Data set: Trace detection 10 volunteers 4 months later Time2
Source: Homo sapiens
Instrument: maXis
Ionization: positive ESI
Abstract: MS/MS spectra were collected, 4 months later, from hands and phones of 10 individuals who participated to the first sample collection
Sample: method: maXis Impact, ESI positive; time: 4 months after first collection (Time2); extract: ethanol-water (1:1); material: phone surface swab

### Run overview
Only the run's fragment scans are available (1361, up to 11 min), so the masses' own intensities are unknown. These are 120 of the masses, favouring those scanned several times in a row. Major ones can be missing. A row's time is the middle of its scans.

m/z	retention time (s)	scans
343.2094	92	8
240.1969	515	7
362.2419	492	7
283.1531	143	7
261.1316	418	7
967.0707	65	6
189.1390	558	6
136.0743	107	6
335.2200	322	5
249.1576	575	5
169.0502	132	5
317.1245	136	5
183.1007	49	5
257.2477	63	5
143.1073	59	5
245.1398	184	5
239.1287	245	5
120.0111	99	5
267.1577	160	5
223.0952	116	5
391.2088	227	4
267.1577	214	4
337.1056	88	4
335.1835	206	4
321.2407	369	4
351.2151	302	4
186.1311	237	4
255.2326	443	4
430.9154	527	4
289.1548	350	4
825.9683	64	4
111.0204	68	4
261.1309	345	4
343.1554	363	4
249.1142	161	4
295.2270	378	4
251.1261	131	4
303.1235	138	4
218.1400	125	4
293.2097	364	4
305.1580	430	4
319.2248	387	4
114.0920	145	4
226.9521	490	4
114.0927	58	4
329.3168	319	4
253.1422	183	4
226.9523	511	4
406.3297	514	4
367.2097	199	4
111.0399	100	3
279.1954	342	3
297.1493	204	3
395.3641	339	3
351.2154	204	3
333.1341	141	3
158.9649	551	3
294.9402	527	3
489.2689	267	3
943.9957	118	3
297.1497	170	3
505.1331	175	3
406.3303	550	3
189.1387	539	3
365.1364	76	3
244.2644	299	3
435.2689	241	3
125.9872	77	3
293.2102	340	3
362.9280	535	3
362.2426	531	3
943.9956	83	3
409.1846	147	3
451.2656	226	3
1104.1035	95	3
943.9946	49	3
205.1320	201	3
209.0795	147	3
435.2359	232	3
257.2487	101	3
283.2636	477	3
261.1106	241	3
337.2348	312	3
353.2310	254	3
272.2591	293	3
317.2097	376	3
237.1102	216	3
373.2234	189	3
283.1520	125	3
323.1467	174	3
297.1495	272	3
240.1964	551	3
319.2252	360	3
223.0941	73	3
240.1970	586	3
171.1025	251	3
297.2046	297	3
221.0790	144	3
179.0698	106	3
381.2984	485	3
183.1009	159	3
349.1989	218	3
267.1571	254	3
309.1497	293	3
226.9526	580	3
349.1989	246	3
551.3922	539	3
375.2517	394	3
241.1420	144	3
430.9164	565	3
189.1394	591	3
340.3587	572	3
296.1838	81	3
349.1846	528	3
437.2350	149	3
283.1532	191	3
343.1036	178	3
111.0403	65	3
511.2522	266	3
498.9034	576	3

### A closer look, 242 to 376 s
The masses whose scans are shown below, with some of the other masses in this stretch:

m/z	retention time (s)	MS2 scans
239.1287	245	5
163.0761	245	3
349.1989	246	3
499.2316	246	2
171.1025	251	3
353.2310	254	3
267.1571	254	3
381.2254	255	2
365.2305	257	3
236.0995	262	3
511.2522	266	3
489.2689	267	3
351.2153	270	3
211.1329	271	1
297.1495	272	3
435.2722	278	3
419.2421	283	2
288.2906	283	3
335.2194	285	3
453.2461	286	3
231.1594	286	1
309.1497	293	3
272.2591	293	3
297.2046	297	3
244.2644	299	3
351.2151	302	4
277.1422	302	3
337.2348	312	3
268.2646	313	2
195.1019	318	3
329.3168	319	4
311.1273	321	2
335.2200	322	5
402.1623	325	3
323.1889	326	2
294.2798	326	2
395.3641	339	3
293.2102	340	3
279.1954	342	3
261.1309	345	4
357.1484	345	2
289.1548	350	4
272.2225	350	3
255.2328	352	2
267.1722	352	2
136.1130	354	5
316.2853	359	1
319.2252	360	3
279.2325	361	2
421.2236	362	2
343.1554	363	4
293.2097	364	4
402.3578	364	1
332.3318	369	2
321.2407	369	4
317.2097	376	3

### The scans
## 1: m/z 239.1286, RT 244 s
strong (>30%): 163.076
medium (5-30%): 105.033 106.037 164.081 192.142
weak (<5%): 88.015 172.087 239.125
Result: Ion C13H19O4+, likely [M+H]+ of C13H18O4; structure open. (p = 0.95).
Assigned peaks: 105.033 C7H5O+ loss of C6H14O3; 163.076 C10H11O2+ loss of C3H8O2; 239.125 C13H19O4+ precursor

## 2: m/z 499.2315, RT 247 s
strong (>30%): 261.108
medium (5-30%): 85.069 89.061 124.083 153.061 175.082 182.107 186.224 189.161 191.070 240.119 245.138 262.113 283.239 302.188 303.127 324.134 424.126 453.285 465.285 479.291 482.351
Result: Comes out with scan 1, and together they fit one molecule, C13H18O4, as [M+H]+ there and [2M+Na]+ here. So this ion is probably C26H36NaO8+.
Assigned peaks: 89.061 C4H9O2+; 191.070 C11H11O3+; 261.108 C13H18NaO4+

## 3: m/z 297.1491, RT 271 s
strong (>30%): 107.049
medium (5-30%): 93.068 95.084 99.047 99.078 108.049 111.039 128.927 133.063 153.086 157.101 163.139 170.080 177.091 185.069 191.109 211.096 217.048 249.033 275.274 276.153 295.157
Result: Ion formula C19H21O3+; adduct and structure open. (p = 0.94).
Possible structures for C19H20O3 [M+H]+ (probability): Platyphyllenone, O=C(C=CCCc1ccc(O)cc1)CCc1ccc(O)cc1, p=0.18; not listed, p=0.82
Assigned peaks: 93.068 C7H9+; 95.084 C7H11+; 107.049 C7H7O+ loss of C12H14O2; 133.063 C9H9O+ loss of C10H12O2; 157.101 C12H13+ loss of C7H8O3; 177.091 C11H13O2+ loss of C8H8O

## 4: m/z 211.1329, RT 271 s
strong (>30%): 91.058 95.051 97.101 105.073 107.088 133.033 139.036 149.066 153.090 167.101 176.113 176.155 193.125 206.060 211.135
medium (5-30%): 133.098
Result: Best ion formula, uncertain: C12H19O3+. Much of the strong signal is not assigned to this ion.

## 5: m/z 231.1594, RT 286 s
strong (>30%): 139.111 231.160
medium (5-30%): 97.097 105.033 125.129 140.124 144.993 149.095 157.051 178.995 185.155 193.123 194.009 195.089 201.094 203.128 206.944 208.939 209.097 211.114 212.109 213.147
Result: Best ion formula, uncertain: C12H23O4+.

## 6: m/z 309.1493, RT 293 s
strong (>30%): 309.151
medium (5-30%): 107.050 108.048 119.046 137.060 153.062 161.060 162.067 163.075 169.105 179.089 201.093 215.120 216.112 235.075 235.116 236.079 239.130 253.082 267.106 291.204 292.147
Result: Best ion formula, uncertain: C20H21O3+.

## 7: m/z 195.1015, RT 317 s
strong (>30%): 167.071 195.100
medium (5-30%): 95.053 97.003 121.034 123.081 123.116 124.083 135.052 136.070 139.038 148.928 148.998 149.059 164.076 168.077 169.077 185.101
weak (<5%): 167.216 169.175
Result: Ion C11H15O3+, likely [M+H]+ of C11H14O3; structure open. (p = 0.84).
Possible structures for C11H14O3 [M+H]+ (probability): Ethyl 4-ethoxybenzoate, CCOC(=O)c1ccc(OCC)cc1, p=0.38; not listed, p=0.62
Assigned peaks: 123.081 C8H11O+ loss of C3H4O2; 123.116 C9H15+ loss of C2O3; 139.038 C7H7O3+ loss of C4H8; 149.059 C9H9O2+ loss of C2H6O; 167.071 C9H11O3+ loss of C2H4; 195.100 C11H15O3+ precursor

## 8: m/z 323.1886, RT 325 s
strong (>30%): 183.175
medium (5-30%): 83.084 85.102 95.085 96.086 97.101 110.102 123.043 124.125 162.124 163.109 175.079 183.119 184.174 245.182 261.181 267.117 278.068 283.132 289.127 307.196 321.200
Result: Best ion formula, uncertain: C15H31O5S+. (p = 0.54).
Possible structures for C15H30O5S [M+H]+ (probability): 2-hydroxypropylsulfonyl dodecanoate, CCCCCCCCCCCC(=O)OS(=O)(=O)CC(C)O, p=0.04; 1-hydroxypropan-2-ylsulfonyl dodecanoate, CCCCCCCCCCCC(=O)OS(=O)(=O)C(C)CO, p=0.04; 2-dodecanoyloxypropane-1-sulfonic acid, CCCCCCCCCCCC(=O)OC(C)CS(=O)(=O)O, p=0.04; not listed, p=0.88
Assigned peaks: 83.084 C6H11+; 85.102 C6H13+; 95.085 C7H11+; 97.101 C7H13+; 123.043 C7H7O2+; 175.079 C8H15O2S+ loss of C7H16O3; 183.175 C12H23O+ loss of C3H8O4S

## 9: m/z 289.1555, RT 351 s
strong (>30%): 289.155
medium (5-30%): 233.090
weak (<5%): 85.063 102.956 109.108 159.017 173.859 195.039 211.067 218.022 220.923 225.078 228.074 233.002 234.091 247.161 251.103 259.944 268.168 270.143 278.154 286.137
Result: Best ion formula, uncertain: C12H27NaO4P+. A better scan would help confirm this.

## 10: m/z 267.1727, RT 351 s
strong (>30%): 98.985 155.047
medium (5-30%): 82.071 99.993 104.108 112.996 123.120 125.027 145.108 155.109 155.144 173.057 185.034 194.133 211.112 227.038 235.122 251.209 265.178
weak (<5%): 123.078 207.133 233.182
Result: Likely Tributyl phosphate, CCCCOP(=O)(OCCCC)OCCCC or a close isomer (C12H27O4P, [M+H]+). (p = 0.77).
Possible structures for C12H27O4P [M+H]+ (probability): Tributyl phosphate, CCCCOP(=O)(OCCCC)OCCCC, p=0.32; Triisobutyl phosphate, CC(C)COP(=O)(OCC(C)C)OCC(C)C, p=0.06; butyl ditert-butyl phosphate, CCCCOP(=O)(OC(C)(C)C)OC(C)(C)C, p=0.04; not listed, p=0.58
Assigned peaks: 98.985 H4O4P+ loss of C12H24; 123.078 C8H11O+; 155.047 C4H12O4P+ loss of C8H16; 155.144 C10H19O+

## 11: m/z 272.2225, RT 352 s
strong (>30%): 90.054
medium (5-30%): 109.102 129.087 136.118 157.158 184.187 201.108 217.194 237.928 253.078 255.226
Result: Ion C15H30NO3+, likely [M+H]+ of C15H29NO3; structure open. (p = 0.77).
Possible structures for C15H29NO3 [M+H]+ (probability): N-Dodecanoyl-N-methylglycine, CCCCCCCCCCCC(=O)N(C)CC(=O)O, p=0.44; not listed, p=0.56
Assigned peaks: 90.054 C3H8NO2+ loss of C12H22O; 109.102 C8H13+ loss of C7H17NO3; 157.158 C10H21O+ loss of C5H9NO2

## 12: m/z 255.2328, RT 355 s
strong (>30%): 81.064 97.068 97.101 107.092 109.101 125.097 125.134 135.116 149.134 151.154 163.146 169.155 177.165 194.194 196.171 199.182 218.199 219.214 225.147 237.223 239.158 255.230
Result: Ion formula C16H31O2+; adduct and structure open.

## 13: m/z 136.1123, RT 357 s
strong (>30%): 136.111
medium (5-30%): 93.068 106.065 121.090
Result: Ion formula C9H14N+; adduct and structure open. (p = 0.98).
Assigned peaks: 93.068 C7H9+ loss of C2H5N; 106.065 C7H8N+ loss of C2H6; 136.111 C9H14N+ precursor

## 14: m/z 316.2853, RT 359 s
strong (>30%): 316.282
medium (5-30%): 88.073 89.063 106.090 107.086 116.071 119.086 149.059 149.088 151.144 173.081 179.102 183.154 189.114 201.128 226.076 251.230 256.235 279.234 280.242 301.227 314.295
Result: Best ion formula, uncertain: C18H38NO3+. A better scan would help confirm this. Much of the strong signal is not assigned to this ion.

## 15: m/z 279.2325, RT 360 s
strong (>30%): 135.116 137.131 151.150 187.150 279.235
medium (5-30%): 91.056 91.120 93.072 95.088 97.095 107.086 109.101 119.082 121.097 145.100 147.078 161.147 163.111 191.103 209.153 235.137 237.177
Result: Best ion formula, uncertain: C18H31O2+.

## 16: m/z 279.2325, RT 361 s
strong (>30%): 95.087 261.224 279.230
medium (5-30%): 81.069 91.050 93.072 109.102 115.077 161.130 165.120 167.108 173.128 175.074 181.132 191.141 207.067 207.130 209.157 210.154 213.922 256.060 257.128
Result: Best ion formula, uncertain: C18H31O2+. Much of the strong signal is not assigned to this ion.

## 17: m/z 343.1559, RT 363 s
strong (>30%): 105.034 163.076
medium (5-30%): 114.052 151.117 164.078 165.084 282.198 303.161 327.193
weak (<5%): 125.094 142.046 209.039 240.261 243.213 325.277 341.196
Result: Tentatively Di(propylene glycol) dibenzoate, CC(COCC(C)OC(=O)c1ccccc1)OC(=O)c1ccccc1 (C20H22O5, [M+H]+). A better scan would help confirm this. (p = 0.52).
Possible structures for C20H22O5 [M+H]+ (probability): Di(propylene glycol) dibenzoate, CC(COCC(C)OC(=O)c1ccccc1)OC(=O)c1ccccc1, p=0.52; 2-(2-benzoyloxypropoxy)propyl benzoate, CC(COC(=O)c1ccccc1)OCC(C)OC(=O)c1ccccc1, p=0.06; 3-(3-benzoyloxypropoxy)propyl benzoate, O=C(OCCCOCCCOC(=O)c1ccccc1)c1ccccc1, p=0.05; not listed, p=0.37
Assigned peaks: 105.034 C7H5O+; 163.076 C10H11O2+ loss of C10H12O3

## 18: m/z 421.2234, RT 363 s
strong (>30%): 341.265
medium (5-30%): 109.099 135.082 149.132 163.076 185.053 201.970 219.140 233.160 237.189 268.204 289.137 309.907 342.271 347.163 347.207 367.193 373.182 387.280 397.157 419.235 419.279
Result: Best ion formula, uncertain: C18H38NaO7S+. A better scan would help confirm this.

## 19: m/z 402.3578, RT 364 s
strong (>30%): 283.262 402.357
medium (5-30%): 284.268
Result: Ion formula C23H48NO4+; adduct and structure open. (p = 0.99).
Possible structures (probability): 2-hexadecanoyloxyethyl-bis(2-hydroxyethyl)-methylazanium, CCCCCCCCCCCCCCCC(=O)OCC[N+](C)(CCO)CCO as [M]+, p=0.49; 2-[2-[2-(methylamino)ethoxy]ethoxy]ethyl hexadecanoate, CCCCCCCCCCCCCCCC(=O)OCCOCCOCCNC as [M+H]+, p=0.05; not listed, p=0.46
Assigned peaks: 283.262 C18H35O2+ loss of C5H13NO2; 402.357 C23H48NO4+ precursor

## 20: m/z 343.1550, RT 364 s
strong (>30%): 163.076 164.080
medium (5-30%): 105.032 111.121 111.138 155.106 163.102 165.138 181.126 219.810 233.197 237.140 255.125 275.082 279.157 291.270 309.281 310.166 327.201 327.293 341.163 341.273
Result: [M+H]+ of C20H22O5; a weak lead is Di(propylene glycol) dibenzoate, CC(COCC(C)OC(=O)c1ccccc1)OC(=O)c1ccccc1 or something close to it. (p = 0.57).
Possible structures for C20H22O5 [M+H]+ (probability): Di(propylene glycol) dibenzoate, CC(COCC(C)OC(=O)c1ccccc1)OC(=O)c1ccccc1, p=0.43; not listed, p=0.57
Assigned peaks: 105.032 C7H5O+; 155.106 C9H15O2+ loss of C11H8O3; 163.076 C10H11O2+ loss of C10H12O3; 255.125 C13H19O5+ loss of C7H4

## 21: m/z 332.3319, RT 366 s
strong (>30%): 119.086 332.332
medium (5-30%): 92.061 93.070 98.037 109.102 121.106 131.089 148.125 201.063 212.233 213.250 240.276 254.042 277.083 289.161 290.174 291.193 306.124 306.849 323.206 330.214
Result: Best ion formula, uncertain: C23H42N+. A better scan would help confirm this.

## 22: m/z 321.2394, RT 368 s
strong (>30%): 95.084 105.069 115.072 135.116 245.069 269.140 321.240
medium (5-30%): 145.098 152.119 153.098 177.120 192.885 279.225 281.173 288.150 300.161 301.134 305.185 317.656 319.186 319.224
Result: Best ion formula, uncertain: C18H34NaO3+. Another ion of the same compound would help confirm this.

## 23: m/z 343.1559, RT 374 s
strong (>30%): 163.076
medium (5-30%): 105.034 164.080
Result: Tentatively Di(propylene glycol) dibenzoate, CC(COCC(C)OC(=O)c1ccccc1)OC(=O)c1ccccc1 (C20H22O5, [M+H]+). (p = 0.61).
Possible structures for C20H22O5 [M+H]+ (probability): Di(propylene glycol) dibenzoate, CC(COCC(C)OC(=O)c1ccccc1)OC(=O)c1ccccc1, p=0.61; 2-(2-benzoyloxypropoxy)propyl benzoate, CC(COC(=O)c1ccccc1)OCC(C)OC(=O)c1ccccc1, p=0.11; 3-(3-benzoyloxypropoxy)propyl benzoate, O=C(OCCCOCCCOC(=O)c1ccccc1)c1ccccc1, p=0.10; 2-(1-benzoyloxypropan-2-yloxy)propyl benzoate, CC(COC(=O)c1ccccc1)OC(C)COC(=O)c1ccccc1, p=0.09; not listed, p=0.09
Assigned peaks: 105.034 C7H5O+; 163.076 C10H11O2+ loss of C10H12O3

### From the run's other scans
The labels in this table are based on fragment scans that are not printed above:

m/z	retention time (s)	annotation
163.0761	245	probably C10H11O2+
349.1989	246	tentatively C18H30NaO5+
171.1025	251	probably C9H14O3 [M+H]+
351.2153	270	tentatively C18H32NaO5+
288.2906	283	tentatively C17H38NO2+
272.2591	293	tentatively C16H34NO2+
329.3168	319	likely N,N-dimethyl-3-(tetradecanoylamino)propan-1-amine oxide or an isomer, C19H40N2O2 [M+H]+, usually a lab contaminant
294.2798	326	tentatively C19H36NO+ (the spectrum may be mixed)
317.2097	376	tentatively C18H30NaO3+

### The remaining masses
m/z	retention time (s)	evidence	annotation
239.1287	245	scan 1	probably C13H18O4 [M+H]+
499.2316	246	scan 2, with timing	probably [2M+Na]+ of the molecule that gives 239.1287 (C13H18O4)
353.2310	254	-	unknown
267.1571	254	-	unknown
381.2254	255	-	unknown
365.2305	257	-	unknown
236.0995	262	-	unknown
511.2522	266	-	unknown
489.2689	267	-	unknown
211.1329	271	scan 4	tentatively C12H19O3+ (the spectrum may be mixed)
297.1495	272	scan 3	C19H21O3+
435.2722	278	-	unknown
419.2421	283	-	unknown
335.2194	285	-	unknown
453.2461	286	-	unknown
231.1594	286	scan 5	tentatively C12H23O4+
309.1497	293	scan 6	tentatively C20H21O3+
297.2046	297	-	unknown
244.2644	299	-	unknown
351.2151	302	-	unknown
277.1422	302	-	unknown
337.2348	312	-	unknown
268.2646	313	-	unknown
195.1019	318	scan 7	probably C11H14O3 [M+H]+
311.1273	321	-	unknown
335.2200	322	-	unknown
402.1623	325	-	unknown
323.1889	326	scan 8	tentatively C15H31O5S+
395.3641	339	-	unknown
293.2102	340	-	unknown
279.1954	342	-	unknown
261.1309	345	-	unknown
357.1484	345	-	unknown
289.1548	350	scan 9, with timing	probably [M+Na]+ of the molecule that gives 267.1722 (likely Tributyl phosphate or an isomer), usually a lab contaminant
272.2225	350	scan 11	probably C15H29NO3 [M+H]+
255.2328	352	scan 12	probably C16H31O2+
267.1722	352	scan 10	likely Tributyl phosphate or an isomer, C12H27O4P [M+H]+, usually a lab contaminant
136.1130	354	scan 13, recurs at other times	C9H14N+ (perhaps background, or a peak's tail)
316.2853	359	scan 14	tentatively C18H38NO3+ (the spectrum may be mixed)
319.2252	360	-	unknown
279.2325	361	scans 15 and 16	tentatively C18H31O2+
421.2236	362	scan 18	tentatively C18H38NaO7S+
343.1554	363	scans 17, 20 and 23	tentatively Di(propylene glycol) dibenzoate, C20H22O5 [M+H]+, usually a lab contaminant
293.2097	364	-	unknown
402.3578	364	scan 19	C23H48NO4+
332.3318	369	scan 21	tentatively C23H42N+
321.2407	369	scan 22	tentatively C18H34NaO3+

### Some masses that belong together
- At 245 s, 2 masses probably come from one molecule, C13H18O4: 239.1287 [M+H]+ and 499.2316 [2M+Na]+.
- At 352 s, 2 masses probably come from one molecule, likely Tributyl phosphate or an isomer (C12H27O4P), usually a lab contaminant: 267.1722 [M+H]+ and 289.1548 [M+Na]+.